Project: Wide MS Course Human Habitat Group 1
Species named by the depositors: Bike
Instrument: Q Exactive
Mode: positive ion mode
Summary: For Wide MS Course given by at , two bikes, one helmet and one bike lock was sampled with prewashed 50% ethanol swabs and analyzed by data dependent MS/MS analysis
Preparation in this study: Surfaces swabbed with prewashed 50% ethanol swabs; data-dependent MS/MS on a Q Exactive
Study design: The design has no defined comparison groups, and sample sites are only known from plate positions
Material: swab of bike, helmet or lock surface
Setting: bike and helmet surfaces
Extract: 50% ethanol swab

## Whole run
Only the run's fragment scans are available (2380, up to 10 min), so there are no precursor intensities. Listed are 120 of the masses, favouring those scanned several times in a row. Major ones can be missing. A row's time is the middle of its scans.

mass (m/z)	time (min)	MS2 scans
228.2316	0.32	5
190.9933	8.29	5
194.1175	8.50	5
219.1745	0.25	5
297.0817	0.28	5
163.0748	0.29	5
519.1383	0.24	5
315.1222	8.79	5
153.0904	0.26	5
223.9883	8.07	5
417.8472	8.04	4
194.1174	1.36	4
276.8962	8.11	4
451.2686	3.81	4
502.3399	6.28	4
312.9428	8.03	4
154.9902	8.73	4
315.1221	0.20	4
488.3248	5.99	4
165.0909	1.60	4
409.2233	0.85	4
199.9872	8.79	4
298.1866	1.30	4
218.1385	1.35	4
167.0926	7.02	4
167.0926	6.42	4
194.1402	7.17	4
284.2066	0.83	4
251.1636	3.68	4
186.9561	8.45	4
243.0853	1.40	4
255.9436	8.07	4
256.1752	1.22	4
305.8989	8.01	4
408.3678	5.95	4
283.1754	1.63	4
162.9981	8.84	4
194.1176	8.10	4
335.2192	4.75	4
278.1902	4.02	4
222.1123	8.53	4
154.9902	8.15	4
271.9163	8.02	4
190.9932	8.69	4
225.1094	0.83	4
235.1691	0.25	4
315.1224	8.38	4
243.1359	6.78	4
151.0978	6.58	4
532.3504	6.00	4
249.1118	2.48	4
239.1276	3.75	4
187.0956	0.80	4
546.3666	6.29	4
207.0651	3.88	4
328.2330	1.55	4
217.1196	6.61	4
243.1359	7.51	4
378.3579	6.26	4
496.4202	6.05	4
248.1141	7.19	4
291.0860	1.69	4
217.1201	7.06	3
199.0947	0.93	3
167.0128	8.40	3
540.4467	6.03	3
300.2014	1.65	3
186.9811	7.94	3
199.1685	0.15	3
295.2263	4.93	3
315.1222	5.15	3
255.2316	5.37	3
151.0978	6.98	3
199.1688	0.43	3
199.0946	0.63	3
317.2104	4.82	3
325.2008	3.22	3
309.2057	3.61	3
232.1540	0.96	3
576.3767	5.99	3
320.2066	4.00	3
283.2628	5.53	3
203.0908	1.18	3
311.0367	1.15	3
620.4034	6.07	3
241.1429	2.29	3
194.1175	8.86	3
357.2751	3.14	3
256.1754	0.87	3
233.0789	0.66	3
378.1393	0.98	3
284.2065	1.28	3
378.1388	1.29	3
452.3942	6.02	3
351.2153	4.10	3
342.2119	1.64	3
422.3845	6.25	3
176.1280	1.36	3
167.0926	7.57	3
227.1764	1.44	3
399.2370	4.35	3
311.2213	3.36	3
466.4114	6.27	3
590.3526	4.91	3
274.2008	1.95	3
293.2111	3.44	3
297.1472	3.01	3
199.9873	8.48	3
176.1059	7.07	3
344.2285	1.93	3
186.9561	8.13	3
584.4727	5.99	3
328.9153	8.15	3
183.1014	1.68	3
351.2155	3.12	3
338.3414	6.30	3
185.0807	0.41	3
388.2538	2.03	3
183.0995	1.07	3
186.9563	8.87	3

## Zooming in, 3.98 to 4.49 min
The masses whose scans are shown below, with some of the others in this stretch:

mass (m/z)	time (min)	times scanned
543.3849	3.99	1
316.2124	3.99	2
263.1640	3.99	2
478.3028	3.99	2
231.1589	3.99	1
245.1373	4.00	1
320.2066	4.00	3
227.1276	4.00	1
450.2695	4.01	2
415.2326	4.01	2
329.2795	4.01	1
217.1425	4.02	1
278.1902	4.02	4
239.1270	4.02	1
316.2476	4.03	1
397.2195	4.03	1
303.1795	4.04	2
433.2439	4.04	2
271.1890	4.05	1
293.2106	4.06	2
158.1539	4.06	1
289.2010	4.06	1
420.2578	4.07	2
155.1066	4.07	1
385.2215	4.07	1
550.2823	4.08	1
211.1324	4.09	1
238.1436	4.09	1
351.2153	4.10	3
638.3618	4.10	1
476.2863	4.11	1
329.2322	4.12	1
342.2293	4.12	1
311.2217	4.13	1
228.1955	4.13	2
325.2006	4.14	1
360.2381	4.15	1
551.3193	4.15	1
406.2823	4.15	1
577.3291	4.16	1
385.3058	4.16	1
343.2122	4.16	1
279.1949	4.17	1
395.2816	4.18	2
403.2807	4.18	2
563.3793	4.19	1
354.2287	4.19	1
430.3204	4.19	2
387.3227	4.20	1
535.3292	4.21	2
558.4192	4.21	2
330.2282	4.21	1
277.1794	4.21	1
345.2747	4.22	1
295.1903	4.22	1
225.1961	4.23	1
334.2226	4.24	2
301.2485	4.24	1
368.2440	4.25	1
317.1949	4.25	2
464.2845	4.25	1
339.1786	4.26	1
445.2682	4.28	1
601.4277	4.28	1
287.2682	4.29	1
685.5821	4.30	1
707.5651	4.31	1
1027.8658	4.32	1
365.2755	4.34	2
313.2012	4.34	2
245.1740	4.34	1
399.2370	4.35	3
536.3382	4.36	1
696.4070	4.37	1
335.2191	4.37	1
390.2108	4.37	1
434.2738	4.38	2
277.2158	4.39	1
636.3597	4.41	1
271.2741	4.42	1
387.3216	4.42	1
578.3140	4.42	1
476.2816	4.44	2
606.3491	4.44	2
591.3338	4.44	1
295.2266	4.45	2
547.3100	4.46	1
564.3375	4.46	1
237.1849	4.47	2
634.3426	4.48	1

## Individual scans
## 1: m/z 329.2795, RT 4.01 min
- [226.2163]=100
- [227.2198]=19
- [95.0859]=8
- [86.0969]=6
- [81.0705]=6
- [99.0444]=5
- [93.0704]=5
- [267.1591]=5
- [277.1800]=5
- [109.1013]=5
Fragments with one fitting formula: 99.0444 C5H7O2+, 95.0859 C7H11+, 86.0969 C5H12N+, 81.0705 C6H9+. Formula candidates: C18H37N2O3+ 0.33. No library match.

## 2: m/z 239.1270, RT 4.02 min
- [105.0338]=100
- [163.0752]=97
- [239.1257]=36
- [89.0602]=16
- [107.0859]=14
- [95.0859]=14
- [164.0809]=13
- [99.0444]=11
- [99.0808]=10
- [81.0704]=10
C13H19O4+; most likely C13H18O4 as [M+H]+. No structure assigned. (p = 0.93).
Peak formulas, by exact mass: 239.1257 precursor | 163.0752 C10H11O2+ (loss of C3H8O2) | 107.0859 C8H11+ | 105.0338 C7H5O+ | 99.0808 C6H11O+ | 99.0444 C5H7O2+ | 95.0859 C7H11+ | 89.0602 C4H9O2+ | 81.0704 C6H9+

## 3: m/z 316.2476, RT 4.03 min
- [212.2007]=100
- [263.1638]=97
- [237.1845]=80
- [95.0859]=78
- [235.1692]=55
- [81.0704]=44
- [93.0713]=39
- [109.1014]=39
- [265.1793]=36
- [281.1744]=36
The ion is C17H34NO4+. (p = 0.93).
Peak formulas, by exact mass: 237.1845 C15H25O2+ | 235.1692 C15H23O2+ | 212.2007 C13H26NO+ | 109.1014 C8H13+ | 95.0859 C7H11+ | 81.0704 C6H9+

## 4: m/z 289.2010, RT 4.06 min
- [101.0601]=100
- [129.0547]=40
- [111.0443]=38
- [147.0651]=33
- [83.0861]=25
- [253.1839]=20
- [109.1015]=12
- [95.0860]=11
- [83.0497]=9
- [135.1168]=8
Tentatively 6-(9-hydroxynonoxy)-6-oxohexanoic acid, O=C(O)CCCCC(=O)OCCCCCCCCCO or a related isomer (C15H28O5, [M+H]+). (p = 0.51).
Ranked candidates for C15H28O5 [M+H]+: 6-(9-hydroxynonoxy)-6-oxohexanoic acid, O=C(O)CCCCC(=O)OCCCCCCCCCO (37%) | other (63%)
Peak formulas, by exact mass: 147.0651 C6H11O4+ | 135.1168 C10H15+ | 129.0547 C6H9O3+ | 111.0443 C6H7O2+ | 109.1015 C8H13+ | 101.0601 C5H9O2+ | 95.0860 C7H11+ | 83.0861 C6H11+ | 83.0497 C5H7O+

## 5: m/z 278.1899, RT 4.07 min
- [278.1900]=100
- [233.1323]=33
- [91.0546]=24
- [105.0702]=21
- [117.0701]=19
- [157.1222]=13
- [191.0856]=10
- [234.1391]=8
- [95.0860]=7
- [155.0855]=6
The ion is C20H24N+. (p = 1.00).
Peak formulas, by exact mass: 278.1900 precursor | 233.1323 C18H17+ (loss of C2H7N) | 191.0856 C15H11+ (loss of C5H13N) | 155.0855 C12H11+ | 117.0701 C9H9+ | 105.0702 C8H9+ | 95.0860 C7H11+ | 91.0546 C7H7+

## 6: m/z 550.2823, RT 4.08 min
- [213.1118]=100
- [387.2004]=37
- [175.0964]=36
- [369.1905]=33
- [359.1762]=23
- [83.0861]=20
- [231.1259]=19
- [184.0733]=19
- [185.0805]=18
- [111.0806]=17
Fragments with one fitting formula: 111.0806 C7H11O+, 83.0861 C6H11+. No formula scored well. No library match.

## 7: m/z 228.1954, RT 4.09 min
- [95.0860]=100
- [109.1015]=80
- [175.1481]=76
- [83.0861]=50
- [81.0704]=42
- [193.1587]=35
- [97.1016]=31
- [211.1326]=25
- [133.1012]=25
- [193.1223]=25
The ion is C13H26NO2+. (p = 1.00).
Peak formulas, by exact mass: 193.1587 C13H21O+ (loss of H2O + NH3) | 175.1481 C13H19+ (loss of 2 H2O + NH3) | 133.1012 C10H13+ | 109.1015 C8H13+ | 97.1016 C7H13+ | 95.0860 C7H11+ | 83.0861 C6H11+ | 81.0704 C6H9+

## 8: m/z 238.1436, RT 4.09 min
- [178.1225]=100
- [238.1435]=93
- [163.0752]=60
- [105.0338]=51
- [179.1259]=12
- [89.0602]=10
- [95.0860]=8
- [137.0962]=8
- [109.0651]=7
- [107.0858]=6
The ion is C13H20NO3+. (p = 1.00).
Peak formulas, by exact mass: 238.1435 precursor | 178.1225 C11H16NO+ (loss of C2H4O2) | 163.0752 C10H11O2+ (loss of C3H9NO) | 137.0962 C9H13O+ | 109.0651 C7H9O+ | 107.0858 C8H11+ | 105.0338 C7H5O+ | 95.0860 C7H11+

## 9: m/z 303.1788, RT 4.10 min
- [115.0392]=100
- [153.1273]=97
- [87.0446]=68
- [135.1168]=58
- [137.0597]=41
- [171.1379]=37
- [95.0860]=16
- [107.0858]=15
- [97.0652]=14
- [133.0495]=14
C15H27O6+; most likely C15H26O6 as [M+H]+. No structure assigned. (p = 0.80).
Peak formulas, by exact mass: 171.1379 C10H19O2+ | 153.1273 C10H17O+ | 137.0597 C8H9O2+ | 135.1168 C10H15+ | 133.0495 C5H9O4+ | 115.0392 C5H7O3+ | 107.0858 C8H11+ | 97.0652 C6H9O+ | 95.0860 C7H11+ | 87.0446 C4H7O2+

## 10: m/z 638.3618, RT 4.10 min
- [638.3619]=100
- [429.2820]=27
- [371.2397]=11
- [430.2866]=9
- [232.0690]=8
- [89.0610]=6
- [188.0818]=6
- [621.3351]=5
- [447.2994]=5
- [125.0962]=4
Losses from the precursor: NH3 to 621.3351. Fragments with one fitting formula: 125.0962 C8H13O+. No formula scored well. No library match.

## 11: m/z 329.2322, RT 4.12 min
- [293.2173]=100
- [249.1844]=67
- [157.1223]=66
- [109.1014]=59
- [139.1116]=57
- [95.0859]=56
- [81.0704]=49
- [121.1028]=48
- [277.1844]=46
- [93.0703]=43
C18H33O5+; most likely C18H32O5 as [M+H]+. No structure assigned. (p = 0.79).
Peak formulas, by exact mass: 249.1844 C16H25O2+ | 157.1223 C9H17O2+ | 139.1116 C9H15O+ | 109.1014 C8H13+ | 95.0859 C7H11+ | 93.0703 C7H9+ | 81.0704 C6H9+

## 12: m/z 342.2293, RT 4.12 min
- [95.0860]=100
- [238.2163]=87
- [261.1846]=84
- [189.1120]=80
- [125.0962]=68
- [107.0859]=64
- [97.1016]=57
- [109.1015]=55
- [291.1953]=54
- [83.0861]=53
Tentative composition C18H32NO5+. (p = 0.74).
Peak formulas, by exact mass: 261.1846 C17H25O2+ | 238.2163 C15H28NO+ | 189.1120 C9H17O4+ | 125.0962 C8H13O+ | 109.1015 C8H13+ | 107.0859 C8H11+ | 97.1016 C7H13+ | 95.0860 C7H11+ | 83.0861 C6H11+

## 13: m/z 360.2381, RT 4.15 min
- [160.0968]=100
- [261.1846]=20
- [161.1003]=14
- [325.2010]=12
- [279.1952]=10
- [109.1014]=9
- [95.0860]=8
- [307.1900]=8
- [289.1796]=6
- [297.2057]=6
Tentative composition C18H34NO6+. (p = 0.61).
Peak formulas, by exact mass: 325.2010 C18H29O5+ (loss of H2O + NH3) | 307.1900 C18H27O4+ (loss of 2 H2O + NH3) | 297.2057 C17H29O4+ (loss of CH5NO2) | 289.1796 C18H25O3+ | 279.1952 C17H27O3+ | 261.1846 C17H25O2+ | 160.0968 C7H14NO3+ | 109.1014 C8H13+ | 95.0860 C7H11+

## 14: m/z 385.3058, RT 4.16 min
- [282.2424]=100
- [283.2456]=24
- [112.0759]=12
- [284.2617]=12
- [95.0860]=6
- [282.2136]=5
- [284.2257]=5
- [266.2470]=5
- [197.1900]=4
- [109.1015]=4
The ion is C21H41N2O4+. (p = 0.98).
Peak formulas, by exact mass: 282.2424 C17H32NO2+ | 197.1900 C13H25O+ | 112.0759 C6H10NO+ | 109.1015 C8H13+ | 95.0860 C7H11+

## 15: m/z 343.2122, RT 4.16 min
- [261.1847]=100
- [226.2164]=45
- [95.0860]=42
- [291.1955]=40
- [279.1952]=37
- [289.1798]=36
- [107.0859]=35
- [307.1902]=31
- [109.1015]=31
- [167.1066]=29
C18H31O6+; most likely C18H30O6 as [M+H]+. No structure assigned. (p = 0.88).
Peak formulas, by exact mass: 307.1902 C18H27O4+ (loss of 2 H2O) | 289.1798 C18H25O3+ (loss of 3 H2O) | 279.1952 C17H27O3+ (loss of CH2O2 + H2O) | 261.1847 C17H25O2+ | 167.1066 C10H15O2+ | 109.1015 C8H13+ | 107.0859 C8H11+ | 95.0860 C7H11+

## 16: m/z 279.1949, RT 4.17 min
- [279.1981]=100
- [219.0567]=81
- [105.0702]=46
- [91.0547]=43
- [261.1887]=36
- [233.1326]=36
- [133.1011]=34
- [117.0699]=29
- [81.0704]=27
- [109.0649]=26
C17H27O3+; most likely C17H26O3 as [M+H]+. No structure assigned. (p = 0.84).
Peak formulas, by exact mass: 279.1981 precursor | 133.1011 C10H13+ | 117.0699 C9H9+ | 109.0649 C7H9O+ | 105.0702 C8H9+ | 91.0547 C7H7+ | 81.0704 C6H9+

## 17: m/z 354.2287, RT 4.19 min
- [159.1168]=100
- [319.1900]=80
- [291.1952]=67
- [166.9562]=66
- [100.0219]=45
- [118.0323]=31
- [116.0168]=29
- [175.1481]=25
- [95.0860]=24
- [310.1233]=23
Fragments with one fitting formula: 159.1168 C12H15+, 95.0860 C7H11+. No formula scored well. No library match.

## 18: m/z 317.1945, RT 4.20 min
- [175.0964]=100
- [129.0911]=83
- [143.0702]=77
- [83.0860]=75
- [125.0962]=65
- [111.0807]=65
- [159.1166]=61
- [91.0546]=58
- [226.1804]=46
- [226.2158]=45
C16H29O6+; most likely C16H28O6 as [M+H]+. No structure assigned. (p = 0.92).
Peak formulas, by exact mass: 175.0964 C8H15O4+ | 159.1166 C12H15+ | 143.0702 C7H11O3+ | 129.0911 C7H13O2+ | 125.0962 C8H13O+ | 111.0807 C7H11O+ | 91.0546 C7H7+ | 83.0860 C6H11+

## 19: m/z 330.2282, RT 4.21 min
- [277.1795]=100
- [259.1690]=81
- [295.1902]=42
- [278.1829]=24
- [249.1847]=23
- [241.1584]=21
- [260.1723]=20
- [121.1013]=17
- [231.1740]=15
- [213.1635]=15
C17H32NO5+; most likely C17H28O5 as [M+NH4]+. No structure assigned. (p = 0.87).
Peak formulas, by exact mass: 295.1902 C17H27O4+ (loss of H2O + NH3) | 277.1795 C17H25O3+ (loss of 2 H2O + NH3) | 259.1690 C17H23O2+ | 249.1847 C16H25O2+ | 241.1584 C17H21O+ | 231.1740 C16H23O+ | 213.1635 C16H21+ | 121.1013 C9H13+

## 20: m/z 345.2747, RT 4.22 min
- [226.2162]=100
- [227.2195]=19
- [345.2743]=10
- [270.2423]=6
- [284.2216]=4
Tentatively CCCCCCCCCCCC(=O)NCCN(CCO)CC(=O)O or a related isomer (C18H36N2O4, [M+H]+). (p = 0.66).
Peak formulas, by exact mass: 345.2743 precursor | 284.2216 C16H30NO3+ (loss of C2H7NO) | 270.2423 C16H32NO2+ (loss of C2H5NO2) | 226.2162 C14H28NO+

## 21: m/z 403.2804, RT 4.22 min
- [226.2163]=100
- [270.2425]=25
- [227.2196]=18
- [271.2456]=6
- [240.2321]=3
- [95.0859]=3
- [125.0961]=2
Tentative composition C20H39N2O6+. (p = 0.67).
Ranked candidates for C20H38N2O6 [M+H]+: CCCCCCCCCCCC(=O)N(CCO)CCN(CC(=O)O)CC(=O)O (28%) | CCCCCCCCCCCC(=O)NCCN(CCOCC(=O)O)CC(=O)O (10%) | other (62%)
Peak formulas, by exact mass: 270.2425 C16H32NO2+ | 226.2163 C14H28NO+

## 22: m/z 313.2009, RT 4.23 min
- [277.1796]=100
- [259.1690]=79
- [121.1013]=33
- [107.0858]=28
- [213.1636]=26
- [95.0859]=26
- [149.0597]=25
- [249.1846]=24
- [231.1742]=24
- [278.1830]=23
C17H29O5+; most likely C17H28O5 as [M+H]+. No structure assigned. (p = 0.74).
Peak formulas, by exact mass: 277.1796 C17H25O3+ (loss of 2 H2O) | 259.1690 C17H23O2+ (loss of 3 H2O) | 249.1846 C16H25O2+ (loss of CH2O2 + H2O) | 231.1742 C16H23O+ | 213.1636 C16H21+ | 149.0597 C9H9O2+ | 121.1013 C9H13+ | 107.0858 C8H11+ | 95.0859 C7H11+

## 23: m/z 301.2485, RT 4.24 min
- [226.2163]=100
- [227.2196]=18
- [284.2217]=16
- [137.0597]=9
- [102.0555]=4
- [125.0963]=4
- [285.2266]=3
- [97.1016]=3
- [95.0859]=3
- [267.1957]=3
C16H33N2O3+; most likely C16H32N2O3 as [M+H]+. No structure assigned. (p = 0.97).
Ranked candidates for C16H32N2O3 [M+H]+: 2-[2-(dodecanoylamino)ethylamino]acetic acid, CCCCCCCCCCCC(=O)NCCNCC(=O)O (15%) | other (85%)
Peak formulas, by exact mass: 284.2217 C16H30NO3+ (loss of NH3) | 226.2163 C14H28NO+ (loss of C2H5NO2) | 137.0597 C8H9O2+

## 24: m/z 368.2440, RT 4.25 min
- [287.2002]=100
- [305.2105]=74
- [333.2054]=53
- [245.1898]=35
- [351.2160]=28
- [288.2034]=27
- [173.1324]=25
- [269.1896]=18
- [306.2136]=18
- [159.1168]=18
C20H34NO5+; most likely C20H30O5 as [M+NH4]+. No structure assigned. (p = 0.94).
Peak formulas, by exact mass: 351.2160 C20H31O5+ (loss of NH3) | 333.2054 C20H29O4+ (loss of H2O + NH3) | 305.2105 C19H29O3+ (loss of CH5NO2) | 287.2002 C19H27O2+ | 269.1896 C19H25O+ | 245.1898 C17H25O+ | 173.1324 C13H17+ | 159.1168 C12H15+

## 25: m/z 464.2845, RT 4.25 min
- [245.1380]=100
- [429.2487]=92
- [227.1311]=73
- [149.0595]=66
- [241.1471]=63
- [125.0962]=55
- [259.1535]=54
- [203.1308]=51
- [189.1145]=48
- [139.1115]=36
The ion is C22H42NO9+. (p = 1.00). Likely class: Glycerolipids.
Peak formulas, by exact mass: 429.2487 C22H37O8+ (loss of H2O + NH3) | 259.1535 C13H23O5+ | 245.1380 C12H21O5+ | 241.1471 C16H19NO+• | 227.1311 C15H17NO+• | 203.1308 C13H17NO+• | 189.1145 C12H15NO+• | 149.0595 C9H9O2+ | 139.1115 C9H15O+ | 125.0962 C8H13O+

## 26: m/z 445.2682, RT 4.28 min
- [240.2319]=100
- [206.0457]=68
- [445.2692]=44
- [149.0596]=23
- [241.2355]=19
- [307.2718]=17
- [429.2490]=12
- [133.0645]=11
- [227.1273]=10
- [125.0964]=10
Likely CCCCCCCCCCCC(=O)NCCC[N+](C)(C)CC(O)CS(=O)(=O)[O-] or a close isomer (C20H42N2O5S, [M+Na]+). (p = 0.72).
Peak formulas, by exact mass: 445.2692 precursor | 307.2718 C17H36N2NaO+ | 240.2319 C15H30NO+ | 227.1273 C12H19O4+ | 149.0596 C9H9O2+ | 133.0645 C9H9O+ | 125.0964 C8H13O+

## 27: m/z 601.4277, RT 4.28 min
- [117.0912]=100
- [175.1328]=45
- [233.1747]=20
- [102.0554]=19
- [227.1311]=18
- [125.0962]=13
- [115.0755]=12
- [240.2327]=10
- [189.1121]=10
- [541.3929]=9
Fragments with one fitting formula: 125.0962 C8H13O+, 117.0912 C6H13O2+, 115.0755 C6H11O2+, 102.0554 C4H8NO2+. No formula scored well. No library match.

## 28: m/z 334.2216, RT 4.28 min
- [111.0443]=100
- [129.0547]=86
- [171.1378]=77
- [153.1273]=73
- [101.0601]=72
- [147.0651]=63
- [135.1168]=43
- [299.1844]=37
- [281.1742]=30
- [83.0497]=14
Elutes with scan 18, and together they fit one molecule, C16H28O6, as [M+H]+ there and [M+NH4]+ here. That would make the ion C16H32NO6+.
Ranked candidates for C16H28O6 [M+NH4]+: O=C(O)CCCCCCCCCOC(=O)CCCCC(=O)O (in silico) (17%) | other (83%)
Peak formulas, by exact mass: 281.1742 C16H25O4+ (loss of 2 H2O + NH3) | 171.1378 C10H19O2+ | 153.1273 C10H17O+ | 147.0651 C6H11O4+ | 135.1168 C10H15+ | 129.0547 C6H9O3+ | 111.0443 C6H7O2+ | 101.0601 C5H9O2+ | 83.0497 C5H7O+

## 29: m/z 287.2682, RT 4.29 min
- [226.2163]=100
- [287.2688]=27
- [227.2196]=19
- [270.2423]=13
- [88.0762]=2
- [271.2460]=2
C16H35N2O2+; most likely C16H34N2O2 as [M+H]+. No structure assigned. (p = 0.99).
Ranked candidates for C16H34N2O2 [M+H]+: N-[2-(2-hydroxyethylamino)ethyl]dodecanamide, CCCCCCCCCCCC(=O)NCCNCCO (47%) | N-(2-aminoethyl)-N-(2-hydroxyethyl)dodecanamide, CCCCCCCCCCCC(=O)N(CCN)CCO (5%) | other (48%)
Peak formulas, by exact mass: 287.2688 precursor | 270.2423 C16H32NO2+ (loss of NH3) | 226.2163 C14H28NO+ (loss of C2H7NO)

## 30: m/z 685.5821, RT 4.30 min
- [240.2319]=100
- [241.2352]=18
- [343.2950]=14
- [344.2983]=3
The ion is C38H77N4O6+. (p = 0.97).
Peak formulas, by exact mass: 343.2950 C19H39N2O3+ | 240.2319 C15H30NO+

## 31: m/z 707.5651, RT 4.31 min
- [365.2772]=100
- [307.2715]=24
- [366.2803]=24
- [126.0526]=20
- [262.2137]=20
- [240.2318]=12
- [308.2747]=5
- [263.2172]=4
The ion is C38H76N4NaO6+. (p = 0.98).
Peak formulas, by exact mass: 240.2318 C15H30NO+ | 126.0526 C4H9NNaO2+

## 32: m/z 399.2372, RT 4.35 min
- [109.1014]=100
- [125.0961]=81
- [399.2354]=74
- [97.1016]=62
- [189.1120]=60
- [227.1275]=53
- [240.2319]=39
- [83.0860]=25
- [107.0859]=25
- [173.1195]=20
Formula candidates: C21H35O7+ 0.68. Under C21H35O7+: fragment formulas: 227.1275 C12H19O4+, 189.1120 C9H17O4+, 125.0961 C8H13O+, 109.1014 C8H13+, 107.0859 C8H11+, 97.1016 C7H13+, 83.0860 C6H11+. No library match.

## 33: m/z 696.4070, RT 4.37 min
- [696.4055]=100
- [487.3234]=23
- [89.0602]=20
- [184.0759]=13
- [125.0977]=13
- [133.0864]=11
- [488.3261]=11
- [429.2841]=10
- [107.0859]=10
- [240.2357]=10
Fragments with one fitting formula: 133.0864 C6H13O3+, 107.0859 C8H11+, 89.0602 C4H9O2+. Possible markers: 133.0864 (polyethylene glycol unit), 89.0602 (polyethylene glycol unit). No formula scored well. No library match.

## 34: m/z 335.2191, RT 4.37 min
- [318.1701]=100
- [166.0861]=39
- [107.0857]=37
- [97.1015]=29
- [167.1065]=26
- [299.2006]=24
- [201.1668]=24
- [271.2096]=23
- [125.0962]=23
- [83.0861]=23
Fragments with one fitting formula: 125.0962 C8H13O+, 107.0857 C8H11+, 97.1015 C7H13+, 83.0861 C6H11+. No formula scored well. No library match.

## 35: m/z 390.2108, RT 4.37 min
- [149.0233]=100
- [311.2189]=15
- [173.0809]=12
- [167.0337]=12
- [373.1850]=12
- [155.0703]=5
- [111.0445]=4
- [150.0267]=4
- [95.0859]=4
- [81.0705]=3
C18H32NO8+; most likely C18H28O8 as [M+NH4]+. No structure assigned. (p = 0.90).
Peak formulas, by exact mass: 373.1850 C18H29O8+ (loss of NH3) | 173.0809 C8H13O4+ | 167.0337 C8H7O4+ | 155.0703 C8H11O3+ | 149.0233 C8H5O3+ | 111.0445 C6H7O2+

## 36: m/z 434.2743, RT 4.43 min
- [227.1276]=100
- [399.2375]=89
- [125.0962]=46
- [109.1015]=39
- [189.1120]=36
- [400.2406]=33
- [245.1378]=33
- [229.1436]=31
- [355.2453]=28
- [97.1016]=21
C21H40NO8+; most likely C21H36O8 as [M+NH4]+. No structure assigned. (p = 0.99).
Peak formulas, by exact mass: 399.2375 C21H35O7+ (loss of H2O + NH3) | 229.1436 C12H21O4+ | 227.1276 C12H19O4+ | 189.1120 C9H17O4+ | 125.0962 C8H13O+ | 109.1015 C8H13+ | 97.1016 C7H13+

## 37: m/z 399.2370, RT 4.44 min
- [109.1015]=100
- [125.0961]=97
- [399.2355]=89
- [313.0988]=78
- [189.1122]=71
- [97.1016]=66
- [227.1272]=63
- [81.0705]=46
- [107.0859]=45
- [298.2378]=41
Comes out with scan 36, and the two masses fit one molecule, C21H36O8, as [M+NH4]+ there and [M+H-H2O]+ here. Without that clue: Fragments with one fitting formula: 125.0961 C8H13O+, 109.1015 C8H13+, 107.0859 C8H11+, 97.1016 C7H13+, 81.0705 C6H9+. No formula scored well. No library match.

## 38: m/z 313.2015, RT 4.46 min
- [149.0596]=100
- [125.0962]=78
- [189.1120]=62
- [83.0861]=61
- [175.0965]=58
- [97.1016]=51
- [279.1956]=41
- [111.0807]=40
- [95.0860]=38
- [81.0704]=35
Tentative composition C17H29O5+. A better scan would help confirm this. (p = 0.60).
Peak formulas, by exact mass: 189.1120 C9H17O4+ | 175.0965 C8H15O4+ | 149.0596 C9H9O2+ | 125.0962 C8H13O+ | 111.0807 C7H11O+ | 97.1016 C7H13+ | 95.0860 C7H11+ | 83.0861 C6H11+ | 81.0704 C6H9+

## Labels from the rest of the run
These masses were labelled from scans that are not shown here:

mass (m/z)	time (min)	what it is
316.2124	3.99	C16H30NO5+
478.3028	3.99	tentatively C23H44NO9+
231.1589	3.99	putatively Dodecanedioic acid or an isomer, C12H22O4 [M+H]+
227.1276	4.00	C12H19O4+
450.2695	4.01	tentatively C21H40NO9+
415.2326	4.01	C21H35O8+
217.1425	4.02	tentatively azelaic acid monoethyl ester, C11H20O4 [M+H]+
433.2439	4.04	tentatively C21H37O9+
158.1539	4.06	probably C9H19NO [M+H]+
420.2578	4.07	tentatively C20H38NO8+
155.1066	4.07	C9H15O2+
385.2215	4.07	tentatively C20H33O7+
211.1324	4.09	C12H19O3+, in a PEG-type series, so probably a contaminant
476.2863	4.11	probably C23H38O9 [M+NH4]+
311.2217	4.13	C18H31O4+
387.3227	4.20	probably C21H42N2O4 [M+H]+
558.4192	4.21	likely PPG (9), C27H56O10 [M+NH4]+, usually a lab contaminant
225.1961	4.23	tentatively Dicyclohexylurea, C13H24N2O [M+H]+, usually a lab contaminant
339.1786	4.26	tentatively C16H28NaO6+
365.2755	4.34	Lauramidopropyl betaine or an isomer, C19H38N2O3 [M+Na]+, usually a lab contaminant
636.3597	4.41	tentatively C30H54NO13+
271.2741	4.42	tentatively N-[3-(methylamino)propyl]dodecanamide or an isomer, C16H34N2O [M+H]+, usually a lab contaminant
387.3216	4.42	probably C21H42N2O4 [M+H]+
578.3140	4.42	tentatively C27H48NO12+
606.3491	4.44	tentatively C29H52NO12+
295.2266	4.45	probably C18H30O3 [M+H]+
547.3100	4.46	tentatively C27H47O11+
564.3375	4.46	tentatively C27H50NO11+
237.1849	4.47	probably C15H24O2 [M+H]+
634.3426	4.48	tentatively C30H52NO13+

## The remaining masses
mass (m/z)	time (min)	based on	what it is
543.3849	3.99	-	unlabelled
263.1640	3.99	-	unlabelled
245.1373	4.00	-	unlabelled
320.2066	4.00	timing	probably [M+NH4]+ of the molecule that gives 303.1795 (C15H26O6)
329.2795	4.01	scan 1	unlabelled
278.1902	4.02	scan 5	C20H24N+
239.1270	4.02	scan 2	probably C13H18O4 [M+H]+
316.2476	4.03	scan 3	C17H34NO4+
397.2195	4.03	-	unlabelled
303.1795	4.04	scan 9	probably C15H26O6 [M+H]+
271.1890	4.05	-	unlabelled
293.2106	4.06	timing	probably [M+H-2H2O]+ of the molecule that gives 329.2322 (C18H32O5)
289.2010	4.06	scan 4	tentatively 6-(9-hydroxynonoxy)-6-oxohexanoic acid or an isomer, C15H28O5 [M+H]+, usually a lab contaminant
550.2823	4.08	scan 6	unlabelled
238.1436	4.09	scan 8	C13H20NO3+
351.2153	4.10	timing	probably [M+Na]+ of the molecule that gives 329.2322 (C18H32O5)
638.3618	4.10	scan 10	unlabelled
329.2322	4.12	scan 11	probably C18H32O5 [M+H]+
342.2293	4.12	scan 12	tentatively C18H32NO5+
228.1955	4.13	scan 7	C13H26NO2+
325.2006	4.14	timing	probably [M+H-H2O]+ of the molecule that gives 343.2122 (C18H30O6), in a PEG-type series, so probably a contaminant
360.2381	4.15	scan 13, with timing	probably [M+NH4]+ of the molecule that gives 343.2122 (C18H30O6), in a PEG-type series, so probably a contaminant
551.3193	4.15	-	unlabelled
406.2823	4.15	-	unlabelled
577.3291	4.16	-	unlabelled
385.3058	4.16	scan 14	C21H41N2O4+
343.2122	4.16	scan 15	probably C18H30O6 [M+H]+, in a PEG-type series, so probably a contaminant
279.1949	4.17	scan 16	probably C17H26O3 [M+H]+
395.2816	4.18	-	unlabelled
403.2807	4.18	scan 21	tentatively C20H39N2O6+
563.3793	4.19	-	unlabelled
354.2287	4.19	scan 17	unlabelled
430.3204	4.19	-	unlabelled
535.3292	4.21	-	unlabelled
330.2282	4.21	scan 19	probably C17H28O5 [M+NH4]+
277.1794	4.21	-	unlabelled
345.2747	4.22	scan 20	tentatively CCCCCCCCCCCC(=O)NCCN(CCO)CC(=O)O or an isomer, C18H36N2O4 [M+H]+, usually a lab contaminant
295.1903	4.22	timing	probably [M+H-H2O]+ of the molecule that gives 330.2282 (C17H28O5)
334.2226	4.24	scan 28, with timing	probably [M+NH4]+ of the molecule that gives 317.1949 (C16H28O6)
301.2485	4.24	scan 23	probably C16H32N2O3 [M+H]+
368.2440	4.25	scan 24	probably C20H30O5 [M+NH4]+
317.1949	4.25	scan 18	probably C16H28O6 [M+H]+
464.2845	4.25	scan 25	C22H42NO9+
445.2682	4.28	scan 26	likely CCCCCCCCCCCC(=O)NCCC[N+](C)(C)CC(O)CS(=O)(=O)[O-] or an isomer, C20H42N2O5S [M+Na]+, usually a lab contaminant
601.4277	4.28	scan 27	unlabelled
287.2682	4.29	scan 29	probably C16H34N2O2 [M+H]+
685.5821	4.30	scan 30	C38H77N4O6+
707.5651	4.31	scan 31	C38H76N4NaO6+
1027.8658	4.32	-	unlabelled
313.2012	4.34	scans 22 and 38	probably C17H28O5 [M+H]+
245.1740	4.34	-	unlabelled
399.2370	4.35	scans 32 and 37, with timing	probably [M+H-H2O]+ of the molecule that gives 434.2738 (C21H36O8)
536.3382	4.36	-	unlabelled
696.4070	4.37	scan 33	unlabelled
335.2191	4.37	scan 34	unlabelled
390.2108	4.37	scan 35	probably C18H28O8 [M+NH4]+
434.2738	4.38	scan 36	probably C21H36O8 [M+NH4]+
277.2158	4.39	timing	probably [M+H-H2O]+ of the molecule that gives 295.2266 (C18H30O3)
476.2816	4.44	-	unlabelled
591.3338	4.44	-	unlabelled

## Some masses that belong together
- At 4.04 min, 2 masses probably come from one molecule, C15H26O6: 303.1795 [M+H]+ and 320.2066 [M+NH4]+.
- At 4.12 min, 3 masses probably come from one molecule, C18H32O5: 329.2322 [M+H]+, 351.2153 [M+Na]+ and 293.2106 [M+H-2H2O]+.
- At 4.16 min, 3 masses probably come from one molecule, C18H30O6, in a PEG-type series, so probably a contaminant: 343.2122 [M+H]+, 360.2381 [M+NH4]+ and 325.2006 [M+H-H2O]+.
- At 4.21 min, 2 masses probably come from one molecule, C17H28O5: 330.2282 [M+NH4]+ and 295.1903 [M+H-H2O]+.
- At 4.25 min, 2 masses probably come from one molecule, C16H28O6: 317.1949 [M+H]+ and 334.2226 [M+NH4]+.
- At 4.38 min, 2 masses probably come from one molecule, C21H36O8: 434.2738 [M+NH4]+ and 399.2370 [M+H-H2O]+.
- At 4.45 min, 2 masses probably come from one molecule, C18H30O3: 295.2266 [M+H]+ and 277.2158 [M+H-H2O]+.